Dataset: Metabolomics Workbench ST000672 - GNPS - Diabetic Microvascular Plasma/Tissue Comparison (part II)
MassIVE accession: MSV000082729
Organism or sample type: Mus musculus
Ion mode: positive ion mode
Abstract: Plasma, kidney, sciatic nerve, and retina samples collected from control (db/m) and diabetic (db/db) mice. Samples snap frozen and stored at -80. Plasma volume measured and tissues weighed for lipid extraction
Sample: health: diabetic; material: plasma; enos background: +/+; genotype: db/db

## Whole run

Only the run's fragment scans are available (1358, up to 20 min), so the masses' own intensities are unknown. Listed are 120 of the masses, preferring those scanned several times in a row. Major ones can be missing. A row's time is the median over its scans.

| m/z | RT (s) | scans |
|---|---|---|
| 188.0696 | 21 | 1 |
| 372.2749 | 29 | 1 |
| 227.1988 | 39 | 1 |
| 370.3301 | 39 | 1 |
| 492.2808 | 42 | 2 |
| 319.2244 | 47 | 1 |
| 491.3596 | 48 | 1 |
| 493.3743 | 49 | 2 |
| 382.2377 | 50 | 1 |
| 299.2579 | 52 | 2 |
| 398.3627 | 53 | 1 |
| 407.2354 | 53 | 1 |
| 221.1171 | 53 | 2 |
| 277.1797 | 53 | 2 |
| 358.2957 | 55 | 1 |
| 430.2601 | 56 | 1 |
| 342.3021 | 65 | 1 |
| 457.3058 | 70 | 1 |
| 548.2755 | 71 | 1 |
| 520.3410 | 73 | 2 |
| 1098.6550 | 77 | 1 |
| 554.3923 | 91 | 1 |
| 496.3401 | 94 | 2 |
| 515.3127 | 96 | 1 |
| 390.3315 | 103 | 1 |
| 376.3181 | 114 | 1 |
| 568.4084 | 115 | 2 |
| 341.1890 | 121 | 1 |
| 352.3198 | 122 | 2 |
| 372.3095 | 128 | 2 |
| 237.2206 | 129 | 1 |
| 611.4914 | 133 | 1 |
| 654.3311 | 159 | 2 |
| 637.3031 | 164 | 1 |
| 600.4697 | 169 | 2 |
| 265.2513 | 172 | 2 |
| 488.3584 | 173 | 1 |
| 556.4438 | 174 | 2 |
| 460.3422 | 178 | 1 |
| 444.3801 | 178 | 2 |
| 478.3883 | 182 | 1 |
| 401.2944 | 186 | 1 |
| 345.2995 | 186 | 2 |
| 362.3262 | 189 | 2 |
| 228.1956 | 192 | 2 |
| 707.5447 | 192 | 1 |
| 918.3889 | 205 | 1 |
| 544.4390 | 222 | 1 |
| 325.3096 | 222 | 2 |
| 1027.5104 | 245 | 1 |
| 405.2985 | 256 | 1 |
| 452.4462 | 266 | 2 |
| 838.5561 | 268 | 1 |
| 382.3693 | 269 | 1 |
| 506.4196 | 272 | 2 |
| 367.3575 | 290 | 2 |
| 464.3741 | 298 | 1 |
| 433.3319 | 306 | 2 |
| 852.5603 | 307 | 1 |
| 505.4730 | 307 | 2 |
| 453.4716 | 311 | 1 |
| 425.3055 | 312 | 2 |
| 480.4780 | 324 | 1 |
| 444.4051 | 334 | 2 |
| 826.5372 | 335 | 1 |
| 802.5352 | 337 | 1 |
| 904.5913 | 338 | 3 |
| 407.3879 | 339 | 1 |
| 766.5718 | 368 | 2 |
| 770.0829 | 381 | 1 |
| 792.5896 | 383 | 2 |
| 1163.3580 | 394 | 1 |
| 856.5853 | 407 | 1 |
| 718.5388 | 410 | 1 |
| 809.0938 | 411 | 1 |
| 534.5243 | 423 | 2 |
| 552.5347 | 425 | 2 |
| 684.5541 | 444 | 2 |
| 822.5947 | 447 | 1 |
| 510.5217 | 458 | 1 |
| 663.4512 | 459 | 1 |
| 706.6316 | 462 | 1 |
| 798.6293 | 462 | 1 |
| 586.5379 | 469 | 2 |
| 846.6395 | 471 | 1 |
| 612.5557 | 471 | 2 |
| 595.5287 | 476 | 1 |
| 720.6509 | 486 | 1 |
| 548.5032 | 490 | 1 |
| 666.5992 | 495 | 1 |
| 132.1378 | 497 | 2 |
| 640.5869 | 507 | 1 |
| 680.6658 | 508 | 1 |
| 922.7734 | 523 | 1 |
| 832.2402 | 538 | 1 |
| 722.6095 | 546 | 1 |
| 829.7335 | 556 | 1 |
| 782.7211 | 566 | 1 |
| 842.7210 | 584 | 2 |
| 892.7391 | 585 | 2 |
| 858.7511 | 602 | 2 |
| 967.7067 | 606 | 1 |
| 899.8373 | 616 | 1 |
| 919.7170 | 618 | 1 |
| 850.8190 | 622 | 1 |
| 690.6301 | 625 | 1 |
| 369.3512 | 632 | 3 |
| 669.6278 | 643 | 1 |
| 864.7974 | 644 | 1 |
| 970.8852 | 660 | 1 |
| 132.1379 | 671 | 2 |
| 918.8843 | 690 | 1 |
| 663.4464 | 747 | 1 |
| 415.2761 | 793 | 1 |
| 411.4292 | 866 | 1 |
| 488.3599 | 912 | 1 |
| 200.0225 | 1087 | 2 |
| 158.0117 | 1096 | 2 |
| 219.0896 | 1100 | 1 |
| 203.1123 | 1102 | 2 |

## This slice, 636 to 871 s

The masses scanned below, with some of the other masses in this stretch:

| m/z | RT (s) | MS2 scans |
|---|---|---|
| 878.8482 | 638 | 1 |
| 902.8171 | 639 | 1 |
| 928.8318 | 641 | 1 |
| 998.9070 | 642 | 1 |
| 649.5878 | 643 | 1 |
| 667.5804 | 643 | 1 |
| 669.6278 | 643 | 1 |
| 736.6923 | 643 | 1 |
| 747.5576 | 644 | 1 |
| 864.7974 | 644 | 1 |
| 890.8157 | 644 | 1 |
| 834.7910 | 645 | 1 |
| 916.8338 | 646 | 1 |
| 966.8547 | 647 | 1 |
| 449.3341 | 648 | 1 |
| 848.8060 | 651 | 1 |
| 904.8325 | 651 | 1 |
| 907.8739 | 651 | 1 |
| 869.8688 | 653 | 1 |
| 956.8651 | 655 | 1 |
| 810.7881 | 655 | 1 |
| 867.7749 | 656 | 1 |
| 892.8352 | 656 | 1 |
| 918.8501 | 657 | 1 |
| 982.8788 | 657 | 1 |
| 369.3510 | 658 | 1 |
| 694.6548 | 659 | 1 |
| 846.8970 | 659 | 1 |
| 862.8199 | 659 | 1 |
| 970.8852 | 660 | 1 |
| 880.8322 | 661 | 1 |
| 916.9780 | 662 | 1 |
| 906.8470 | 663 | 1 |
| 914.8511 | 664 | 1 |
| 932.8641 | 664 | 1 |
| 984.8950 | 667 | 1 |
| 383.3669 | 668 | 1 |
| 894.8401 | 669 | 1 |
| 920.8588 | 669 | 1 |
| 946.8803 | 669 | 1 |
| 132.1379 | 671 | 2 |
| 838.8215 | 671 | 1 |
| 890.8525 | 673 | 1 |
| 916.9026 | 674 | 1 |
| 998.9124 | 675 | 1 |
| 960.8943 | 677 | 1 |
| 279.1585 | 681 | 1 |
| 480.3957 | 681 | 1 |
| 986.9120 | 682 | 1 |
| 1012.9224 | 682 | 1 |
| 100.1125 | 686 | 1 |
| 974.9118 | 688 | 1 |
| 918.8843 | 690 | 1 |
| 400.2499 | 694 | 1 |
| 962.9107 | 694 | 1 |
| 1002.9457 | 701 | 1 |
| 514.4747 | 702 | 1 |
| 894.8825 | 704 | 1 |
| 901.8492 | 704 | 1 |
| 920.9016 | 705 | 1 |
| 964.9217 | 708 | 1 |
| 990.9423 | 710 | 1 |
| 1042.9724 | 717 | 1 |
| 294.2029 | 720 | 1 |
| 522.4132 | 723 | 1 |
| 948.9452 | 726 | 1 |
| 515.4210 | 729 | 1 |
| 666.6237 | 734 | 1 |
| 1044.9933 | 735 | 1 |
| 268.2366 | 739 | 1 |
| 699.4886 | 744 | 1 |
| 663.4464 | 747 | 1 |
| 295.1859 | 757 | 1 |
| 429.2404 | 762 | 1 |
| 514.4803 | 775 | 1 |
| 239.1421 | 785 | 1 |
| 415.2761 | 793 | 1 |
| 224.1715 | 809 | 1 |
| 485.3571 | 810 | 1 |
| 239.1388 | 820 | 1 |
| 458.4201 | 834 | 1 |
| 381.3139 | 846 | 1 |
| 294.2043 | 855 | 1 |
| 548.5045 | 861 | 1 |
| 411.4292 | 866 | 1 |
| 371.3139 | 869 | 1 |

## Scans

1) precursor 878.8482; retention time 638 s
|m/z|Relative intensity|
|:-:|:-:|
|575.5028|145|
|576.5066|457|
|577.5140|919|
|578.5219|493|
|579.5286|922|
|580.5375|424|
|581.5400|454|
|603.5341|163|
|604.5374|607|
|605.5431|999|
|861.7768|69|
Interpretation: Ion formula probably C56H112NO5+. A better scan would help confirm this. Much of the strong signal is not assigned to this ion.

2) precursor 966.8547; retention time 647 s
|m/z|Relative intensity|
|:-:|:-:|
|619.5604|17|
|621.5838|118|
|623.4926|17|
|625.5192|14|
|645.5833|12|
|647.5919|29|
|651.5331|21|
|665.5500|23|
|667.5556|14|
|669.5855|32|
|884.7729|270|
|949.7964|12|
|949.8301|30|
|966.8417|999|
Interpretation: Neutral losses: NH3 to 949.8301. Ion formula probably C62H112NO6+. Estimated probability 0.60.

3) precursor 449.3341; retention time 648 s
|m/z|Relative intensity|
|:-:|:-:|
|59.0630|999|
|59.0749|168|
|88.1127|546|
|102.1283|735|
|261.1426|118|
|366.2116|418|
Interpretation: Low-mass fragments fit 102.1283 C6H16N+, 88.1127 C5H14N+. No formula scored well. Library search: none.

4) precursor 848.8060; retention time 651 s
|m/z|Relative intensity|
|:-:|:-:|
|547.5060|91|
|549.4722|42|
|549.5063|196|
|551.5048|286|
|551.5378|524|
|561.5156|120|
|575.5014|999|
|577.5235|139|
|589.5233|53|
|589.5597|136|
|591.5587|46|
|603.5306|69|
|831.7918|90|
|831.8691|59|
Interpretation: Ion formula probably C54H106NO5+. A better scan would help confirm this. Estimated probability 0.78.

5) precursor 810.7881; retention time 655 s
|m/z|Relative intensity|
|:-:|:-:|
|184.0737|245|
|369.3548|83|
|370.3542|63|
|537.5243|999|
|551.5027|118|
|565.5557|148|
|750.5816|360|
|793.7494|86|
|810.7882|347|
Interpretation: Likely formula C51H100O5 ([M+NH4]+, ion C51H104NO5+). A better scan would help confirm this. Estimated probability 0.88.

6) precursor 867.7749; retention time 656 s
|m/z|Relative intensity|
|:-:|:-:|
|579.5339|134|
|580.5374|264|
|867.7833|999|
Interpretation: Ion formula C55H104NaO5+; adduct and structure open. This ion alone may not settle the call.

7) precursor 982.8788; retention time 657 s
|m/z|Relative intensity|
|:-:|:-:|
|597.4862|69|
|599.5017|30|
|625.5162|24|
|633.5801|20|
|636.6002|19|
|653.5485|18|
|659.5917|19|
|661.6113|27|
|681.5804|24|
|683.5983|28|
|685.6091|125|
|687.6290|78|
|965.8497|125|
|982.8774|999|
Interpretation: Lipid: TG 60:5 (C63H112O6, [M+NH4]+).

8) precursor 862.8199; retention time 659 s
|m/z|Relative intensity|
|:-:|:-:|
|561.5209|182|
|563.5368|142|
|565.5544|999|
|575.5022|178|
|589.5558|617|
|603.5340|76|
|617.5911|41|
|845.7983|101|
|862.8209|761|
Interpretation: C55H104O5, [M+NH4]+: TG O-52:2 or an isomer (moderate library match). Only the total of carbons and double bonds is known.

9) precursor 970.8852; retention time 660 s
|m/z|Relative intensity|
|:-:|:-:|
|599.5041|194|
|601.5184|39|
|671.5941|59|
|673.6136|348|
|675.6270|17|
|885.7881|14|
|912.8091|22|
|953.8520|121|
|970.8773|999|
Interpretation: Ion formula probably C62H116NO6+.

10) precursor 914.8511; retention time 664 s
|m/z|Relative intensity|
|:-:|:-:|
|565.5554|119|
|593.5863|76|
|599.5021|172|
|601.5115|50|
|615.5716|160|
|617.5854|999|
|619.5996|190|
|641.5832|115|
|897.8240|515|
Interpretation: Likely formula C59H108O5 ([M+NH4]+, ion C59H112NO5+). Estimated probability 0.92.

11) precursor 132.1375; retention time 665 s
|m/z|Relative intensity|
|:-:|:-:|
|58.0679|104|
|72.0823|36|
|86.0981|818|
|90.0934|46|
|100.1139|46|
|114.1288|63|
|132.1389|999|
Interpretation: Ion formula probably C7H18NO+. A better scan would help confirm this.

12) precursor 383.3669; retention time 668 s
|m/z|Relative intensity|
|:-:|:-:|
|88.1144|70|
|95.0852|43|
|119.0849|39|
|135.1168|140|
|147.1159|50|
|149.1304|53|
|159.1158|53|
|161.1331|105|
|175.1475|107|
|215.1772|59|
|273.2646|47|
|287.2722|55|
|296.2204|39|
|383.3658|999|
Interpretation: Low-mass fragments fit 161.1331 C12H17+, 135.1168 C10H15+, 95.0852 C7H11+. No formula scored well. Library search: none.

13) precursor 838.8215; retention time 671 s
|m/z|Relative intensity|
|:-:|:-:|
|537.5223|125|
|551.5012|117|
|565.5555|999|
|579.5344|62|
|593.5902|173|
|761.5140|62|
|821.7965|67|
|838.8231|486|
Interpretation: Ion formula probably C53H108NO5+.

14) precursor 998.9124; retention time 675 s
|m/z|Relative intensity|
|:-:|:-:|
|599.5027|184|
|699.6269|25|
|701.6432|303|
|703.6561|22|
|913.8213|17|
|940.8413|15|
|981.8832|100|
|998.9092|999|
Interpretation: [M+NH4]+ of TG 61:4, C64H116O6 (rule-based lipid annotation). Only the total of carbons and double bonds is known.

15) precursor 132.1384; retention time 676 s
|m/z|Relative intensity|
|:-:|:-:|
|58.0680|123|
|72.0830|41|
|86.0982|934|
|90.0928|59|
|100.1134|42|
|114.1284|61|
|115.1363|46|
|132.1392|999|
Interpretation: Ion formula C7H18NO+; adduct and structure open. A better scan would help confirm this. Much of the strong signal is not assigned to this ion.

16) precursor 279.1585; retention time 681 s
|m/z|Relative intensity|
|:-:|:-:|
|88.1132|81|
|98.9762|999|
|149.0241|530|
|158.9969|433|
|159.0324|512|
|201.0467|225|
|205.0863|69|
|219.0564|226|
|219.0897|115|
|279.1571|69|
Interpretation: Reads as calcium adduct ion (CaC10H27N2O4+). Estimated probability 0.73.

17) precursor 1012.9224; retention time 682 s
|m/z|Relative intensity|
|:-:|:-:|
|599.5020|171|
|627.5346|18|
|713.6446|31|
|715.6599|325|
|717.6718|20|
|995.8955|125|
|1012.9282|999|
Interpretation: Ion formula C65H122NO6+; adduct and structure open. Estimated probability 1.00. Class: Glycerolipids.

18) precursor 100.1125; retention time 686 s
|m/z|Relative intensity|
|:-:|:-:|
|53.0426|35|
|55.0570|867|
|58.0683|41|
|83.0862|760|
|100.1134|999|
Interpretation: Neutral losses: NH3 to 83.0862. Ion formula C6H14N+; adduct and structure open.

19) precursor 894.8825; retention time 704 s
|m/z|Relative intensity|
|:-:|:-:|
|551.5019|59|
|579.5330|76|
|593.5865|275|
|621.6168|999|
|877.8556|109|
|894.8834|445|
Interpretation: Ion formula probably C57H116NO5+.

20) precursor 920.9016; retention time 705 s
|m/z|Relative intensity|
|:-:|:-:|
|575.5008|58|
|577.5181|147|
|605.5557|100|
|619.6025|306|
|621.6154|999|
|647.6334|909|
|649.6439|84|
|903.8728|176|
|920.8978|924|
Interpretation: Ion formula C59H118NO5+; adduct and structure open. Estimated probability 0.94. Class: Glycerolipids. A better scan would help confirm this.

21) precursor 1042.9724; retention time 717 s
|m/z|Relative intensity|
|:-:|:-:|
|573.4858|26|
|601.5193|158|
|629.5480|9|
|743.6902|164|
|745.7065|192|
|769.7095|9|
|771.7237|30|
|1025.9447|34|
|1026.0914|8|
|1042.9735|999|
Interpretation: Ion formula probably C67H128NO6+.

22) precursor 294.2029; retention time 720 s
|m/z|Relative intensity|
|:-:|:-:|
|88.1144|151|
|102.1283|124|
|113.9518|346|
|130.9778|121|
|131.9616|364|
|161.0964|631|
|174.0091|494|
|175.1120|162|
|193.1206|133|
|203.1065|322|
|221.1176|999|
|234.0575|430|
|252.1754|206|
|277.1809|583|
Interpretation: Low-mass fragments fit 102.1283 C6H16N+. No formula scored well. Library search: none.

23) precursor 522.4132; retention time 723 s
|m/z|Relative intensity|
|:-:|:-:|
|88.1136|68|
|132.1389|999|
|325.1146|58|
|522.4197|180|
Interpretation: Low-mass fragments fit 132.1389 C7H18NO+. Formula candidates: C31H56NO5+, score 0.19. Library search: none.

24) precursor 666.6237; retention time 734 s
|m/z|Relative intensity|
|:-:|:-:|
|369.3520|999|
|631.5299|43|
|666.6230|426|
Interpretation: Likely formula C45H76O2 ([M+NH4]+, ion C45H80NO2+). Estimated probability 0.97. Class: Steroids and steroid derivatives.

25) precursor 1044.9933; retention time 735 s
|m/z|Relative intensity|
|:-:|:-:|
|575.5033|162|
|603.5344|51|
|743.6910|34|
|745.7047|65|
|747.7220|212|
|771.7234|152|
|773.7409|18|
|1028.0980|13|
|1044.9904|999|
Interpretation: Likely formula C67H126O6 ([M+NH4]+, ion C67H130NO6+). Estimated probability 0.96. Class: Glycerolipids.

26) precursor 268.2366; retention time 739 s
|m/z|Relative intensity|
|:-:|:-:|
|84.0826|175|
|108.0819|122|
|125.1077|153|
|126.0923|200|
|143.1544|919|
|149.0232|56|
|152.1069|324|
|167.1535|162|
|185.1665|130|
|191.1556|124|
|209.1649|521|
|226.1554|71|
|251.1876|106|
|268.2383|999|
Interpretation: Low-mass fragments fit 143.1544 C8H19N2+. Formula candidates: C15H30N3O+, score 0.08. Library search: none.

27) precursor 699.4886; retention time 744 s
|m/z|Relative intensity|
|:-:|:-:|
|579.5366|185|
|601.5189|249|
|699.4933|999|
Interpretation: Likely formula C37H73O8P ([M+Na]+, ion C37H73NaO8P+). Estimated probability 0.80. Class: Glycerophospholipids.

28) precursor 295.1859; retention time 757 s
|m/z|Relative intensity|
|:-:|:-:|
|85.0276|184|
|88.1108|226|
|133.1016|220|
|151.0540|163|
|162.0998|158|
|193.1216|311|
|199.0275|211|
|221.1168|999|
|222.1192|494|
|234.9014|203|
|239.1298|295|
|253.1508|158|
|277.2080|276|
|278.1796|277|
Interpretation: Low-mass fragments fit 133.1016 C10H13+. No formula scored well. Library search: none.

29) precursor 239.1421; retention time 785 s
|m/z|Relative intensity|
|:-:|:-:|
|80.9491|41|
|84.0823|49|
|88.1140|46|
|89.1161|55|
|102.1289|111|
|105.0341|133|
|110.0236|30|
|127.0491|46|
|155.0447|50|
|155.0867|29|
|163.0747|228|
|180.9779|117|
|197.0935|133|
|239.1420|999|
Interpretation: Low-mass fragments fit 102.1289 C6H16N+. No formula scored well. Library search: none.

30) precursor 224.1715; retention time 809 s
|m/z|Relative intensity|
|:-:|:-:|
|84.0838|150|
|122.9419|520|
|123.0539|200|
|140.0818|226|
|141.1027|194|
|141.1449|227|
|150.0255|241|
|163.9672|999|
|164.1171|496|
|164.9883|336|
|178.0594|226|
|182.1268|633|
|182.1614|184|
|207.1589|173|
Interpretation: Neutral losses: C2H2O to 182.1614. No formula scored well. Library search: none.

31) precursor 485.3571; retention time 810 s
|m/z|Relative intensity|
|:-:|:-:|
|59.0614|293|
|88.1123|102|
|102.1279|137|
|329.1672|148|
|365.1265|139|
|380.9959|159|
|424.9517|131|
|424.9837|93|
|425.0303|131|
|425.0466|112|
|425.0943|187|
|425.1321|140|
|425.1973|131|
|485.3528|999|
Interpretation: Low-mass fragments fit 102.1279 C6H16N+, 88.1123 C5H14N+, 59.0614 C2H7N2+. No formula scored well. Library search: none.

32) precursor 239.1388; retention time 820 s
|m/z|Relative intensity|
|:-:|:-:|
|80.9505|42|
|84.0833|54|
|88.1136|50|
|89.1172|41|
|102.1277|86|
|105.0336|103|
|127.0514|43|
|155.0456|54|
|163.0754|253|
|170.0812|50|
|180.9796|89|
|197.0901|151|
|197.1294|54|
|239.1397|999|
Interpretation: Neutral losses: C2H2O to 197.1294. Ion formula probably C12H19N2O3+. The call may need more than this one scan. Estimated probability 0.64.

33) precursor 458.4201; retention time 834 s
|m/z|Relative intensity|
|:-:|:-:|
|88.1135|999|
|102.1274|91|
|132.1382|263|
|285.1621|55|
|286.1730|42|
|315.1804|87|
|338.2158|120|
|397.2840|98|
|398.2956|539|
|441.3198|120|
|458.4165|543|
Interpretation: Low-mass fragments fit 132.1382 C7H18NO+, 102.1274 C6H16N+. No formula scored well. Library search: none.

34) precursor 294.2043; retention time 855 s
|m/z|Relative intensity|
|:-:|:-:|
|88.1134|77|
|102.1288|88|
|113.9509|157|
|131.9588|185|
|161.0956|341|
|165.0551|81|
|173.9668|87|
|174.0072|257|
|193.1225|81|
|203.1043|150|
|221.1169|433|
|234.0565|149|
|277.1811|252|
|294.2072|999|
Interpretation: Ion formula probably C17H28NO3+.

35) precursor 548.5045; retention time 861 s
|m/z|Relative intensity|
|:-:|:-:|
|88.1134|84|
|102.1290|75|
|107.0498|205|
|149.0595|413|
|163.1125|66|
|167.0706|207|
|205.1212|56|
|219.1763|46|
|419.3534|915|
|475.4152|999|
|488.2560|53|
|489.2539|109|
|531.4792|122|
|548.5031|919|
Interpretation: Neutral losses: NH3 to 531.4792. Likely Irganox 1076, CCCCCCCCCCCCCCCCCCOC(=O)CCc1cc(C(C)(C)C)c(O)c(C(C)(C)C)c1 or a close isomer (C35H62O3, [M+NH4]+). Estimated probability 0.86. Class: Fatty Acyls.
Structure candidates for C35H62O3 [M+NH4]+, most likely first:
- Irganox 1076, CCCCCCCCCCCCCCCCCCOC(=O)CCc1cc(C(C)(C)C)c(O)c(C(C)(C)C)c1: 0.38
- octadecyl 3-(2,3-ditert-butyl-4-hydroxyphenyl)propanoate, CCCCCCCCCCCCCCCCCCOC(=O)CCc1ccc(O)c(C(C)(C)C)c1C(C)(C)C: 0.03
- none of these: 0.59

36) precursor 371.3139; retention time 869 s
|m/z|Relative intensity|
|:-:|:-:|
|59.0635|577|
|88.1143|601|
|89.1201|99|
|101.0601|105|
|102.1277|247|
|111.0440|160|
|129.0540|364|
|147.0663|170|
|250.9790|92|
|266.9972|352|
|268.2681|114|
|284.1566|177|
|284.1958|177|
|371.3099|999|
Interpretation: Low-mass fragments fit 102.1277 C6H16N+, 101.0601 C5H9O2+. No formula scored well. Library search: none.

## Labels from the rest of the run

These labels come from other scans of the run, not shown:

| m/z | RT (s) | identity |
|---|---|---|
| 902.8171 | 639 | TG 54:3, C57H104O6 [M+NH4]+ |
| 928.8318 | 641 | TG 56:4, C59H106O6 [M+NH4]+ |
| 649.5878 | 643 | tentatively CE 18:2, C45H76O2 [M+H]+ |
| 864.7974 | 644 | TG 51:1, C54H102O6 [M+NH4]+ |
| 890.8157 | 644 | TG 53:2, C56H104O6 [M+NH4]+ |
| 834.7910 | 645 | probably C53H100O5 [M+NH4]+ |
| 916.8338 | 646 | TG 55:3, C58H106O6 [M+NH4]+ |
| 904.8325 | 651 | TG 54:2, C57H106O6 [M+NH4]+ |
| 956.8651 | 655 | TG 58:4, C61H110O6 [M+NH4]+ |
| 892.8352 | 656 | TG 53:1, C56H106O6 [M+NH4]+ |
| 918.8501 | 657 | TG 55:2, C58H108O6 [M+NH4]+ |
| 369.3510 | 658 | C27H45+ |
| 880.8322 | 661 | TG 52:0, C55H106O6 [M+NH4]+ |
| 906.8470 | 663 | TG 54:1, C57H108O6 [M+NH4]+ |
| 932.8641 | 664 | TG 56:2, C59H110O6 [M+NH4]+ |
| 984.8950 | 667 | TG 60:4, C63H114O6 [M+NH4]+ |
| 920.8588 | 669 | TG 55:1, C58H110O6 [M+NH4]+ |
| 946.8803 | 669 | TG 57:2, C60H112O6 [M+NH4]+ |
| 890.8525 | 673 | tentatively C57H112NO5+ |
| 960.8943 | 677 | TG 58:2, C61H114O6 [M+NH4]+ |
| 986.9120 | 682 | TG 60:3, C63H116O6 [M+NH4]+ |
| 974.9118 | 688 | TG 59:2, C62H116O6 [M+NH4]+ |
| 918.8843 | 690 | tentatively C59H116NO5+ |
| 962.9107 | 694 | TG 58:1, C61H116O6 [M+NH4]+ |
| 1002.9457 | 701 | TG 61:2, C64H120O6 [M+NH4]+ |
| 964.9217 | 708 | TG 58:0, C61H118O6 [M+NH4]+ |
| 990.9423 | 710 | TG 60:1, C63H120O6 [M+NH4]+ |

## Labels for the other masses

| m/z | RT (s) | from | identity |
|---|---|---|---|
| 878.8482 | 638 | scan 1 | tentatively C56H112NO5+ (the spectrum may be mixed) |
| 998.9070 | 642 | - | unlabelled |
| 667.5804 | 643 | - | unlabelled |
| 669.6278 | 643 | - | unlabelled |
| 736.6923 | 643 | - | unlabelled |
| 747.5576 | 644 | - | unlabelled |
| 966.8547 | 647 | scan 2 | tentatively C62H112NO6+ |
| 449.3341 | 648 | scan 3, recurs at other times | unlabelled (perhaps background, or a peak's tail) |
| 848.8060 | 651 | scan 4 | tentatively C54H106NO5+ |
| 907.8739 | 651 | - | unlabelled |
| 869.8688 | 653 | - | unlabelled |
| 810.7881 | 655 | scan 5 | probably C51H100O5 [M+NH4]+ |
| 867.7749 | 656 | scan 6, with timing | probably [M+Na]+ of the molecule that gives 862.8199 (tentatively TG O-52:2 or an isomer) |
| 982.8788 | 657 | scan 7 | TG 60:5, C63H112O6 [M+NH4]+ |
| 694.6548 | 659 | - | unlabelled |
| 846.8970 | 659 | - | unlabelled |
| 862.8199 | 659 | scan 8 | tentatively TG O-52:2 or an isomer, C55H104O5 [M+NH4]+ |
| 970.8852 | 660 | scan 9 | tentatively C62H116NO6+ |
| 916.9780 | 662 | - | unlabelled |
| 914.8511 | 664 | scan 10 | probably C59H108O5 [M+NH4]+ |
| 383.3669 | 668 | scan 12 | unlabelled |
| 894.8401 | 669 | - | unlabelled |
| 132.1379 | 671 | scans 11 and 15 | tentatively C7H18NO+ |
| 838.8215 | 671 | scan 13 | tentatively C53H108NO5+ |
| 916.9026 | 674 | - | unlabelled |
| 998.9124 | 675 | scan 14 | TG 61:4, C64H116O6 [M+NH4]+ |
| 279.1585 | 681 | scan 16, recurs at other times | probably a calcium adduct ion (perhaps background, or a peak's tail) |
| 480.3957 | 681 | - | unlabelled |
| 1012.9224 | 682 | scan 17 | C65H122NO6+ |
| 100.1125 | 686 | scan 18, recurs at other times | probably C6H14N+ (perhaps background, or a peak's tail) |
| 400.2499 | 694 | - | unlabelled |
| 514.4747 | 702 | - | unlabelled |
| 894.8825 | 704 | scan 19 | tentatively C57H116NO5+ |
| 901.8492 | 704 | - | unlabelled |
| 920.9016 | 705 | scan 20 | probably C59H118NO5+ |
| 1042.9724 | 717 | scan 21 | tentatively C67H128NO6+ |
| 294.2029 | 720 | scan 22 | unlabelled |
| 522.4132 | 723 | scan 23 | unlabelled |
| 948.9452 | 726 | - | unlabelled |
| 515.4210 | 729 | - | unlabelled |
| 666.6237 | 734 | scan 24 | probably C45H76O2 [M+NH4]+ |
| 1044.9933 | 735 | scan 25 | probably C67H126O6 [M+NH4]+ |
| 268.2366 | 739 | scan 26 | unlabelled |
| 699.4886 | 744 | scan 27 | probably C37H73O8P [M+Na]+ |
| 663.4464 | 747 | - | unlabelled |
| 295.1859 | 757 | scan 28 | unlabelled |
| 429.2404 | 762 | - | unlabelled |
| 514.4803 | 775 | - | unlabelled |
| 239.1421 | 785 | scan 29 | unlabelled |
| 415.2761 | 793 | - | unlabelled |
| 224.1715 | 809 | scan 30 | unlabelled |
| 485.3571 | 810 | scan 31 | unlabelled |
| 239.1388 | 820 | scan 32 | tentatively C12H19N2O3+ |
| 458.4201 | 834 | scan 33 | unlabelled |
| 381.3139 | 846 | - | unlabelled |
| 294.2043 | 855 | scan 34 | tentatively C17H28NO3+ |
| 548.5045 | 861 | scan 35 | likely Irganox 1076 or an isomer, C35H62O3 [M+NH4]+, usually a lab contaminant |
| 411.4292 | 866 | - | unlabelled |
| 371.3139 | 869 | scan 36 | unlabelled |

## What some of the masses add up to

- At 659 s, 2 masses probably come from one molecule, tentatively TG O-52:2 or an isomer (C55H104O5): 862.8199 [M+NH4]+ and 867.7749 [M+Na]+.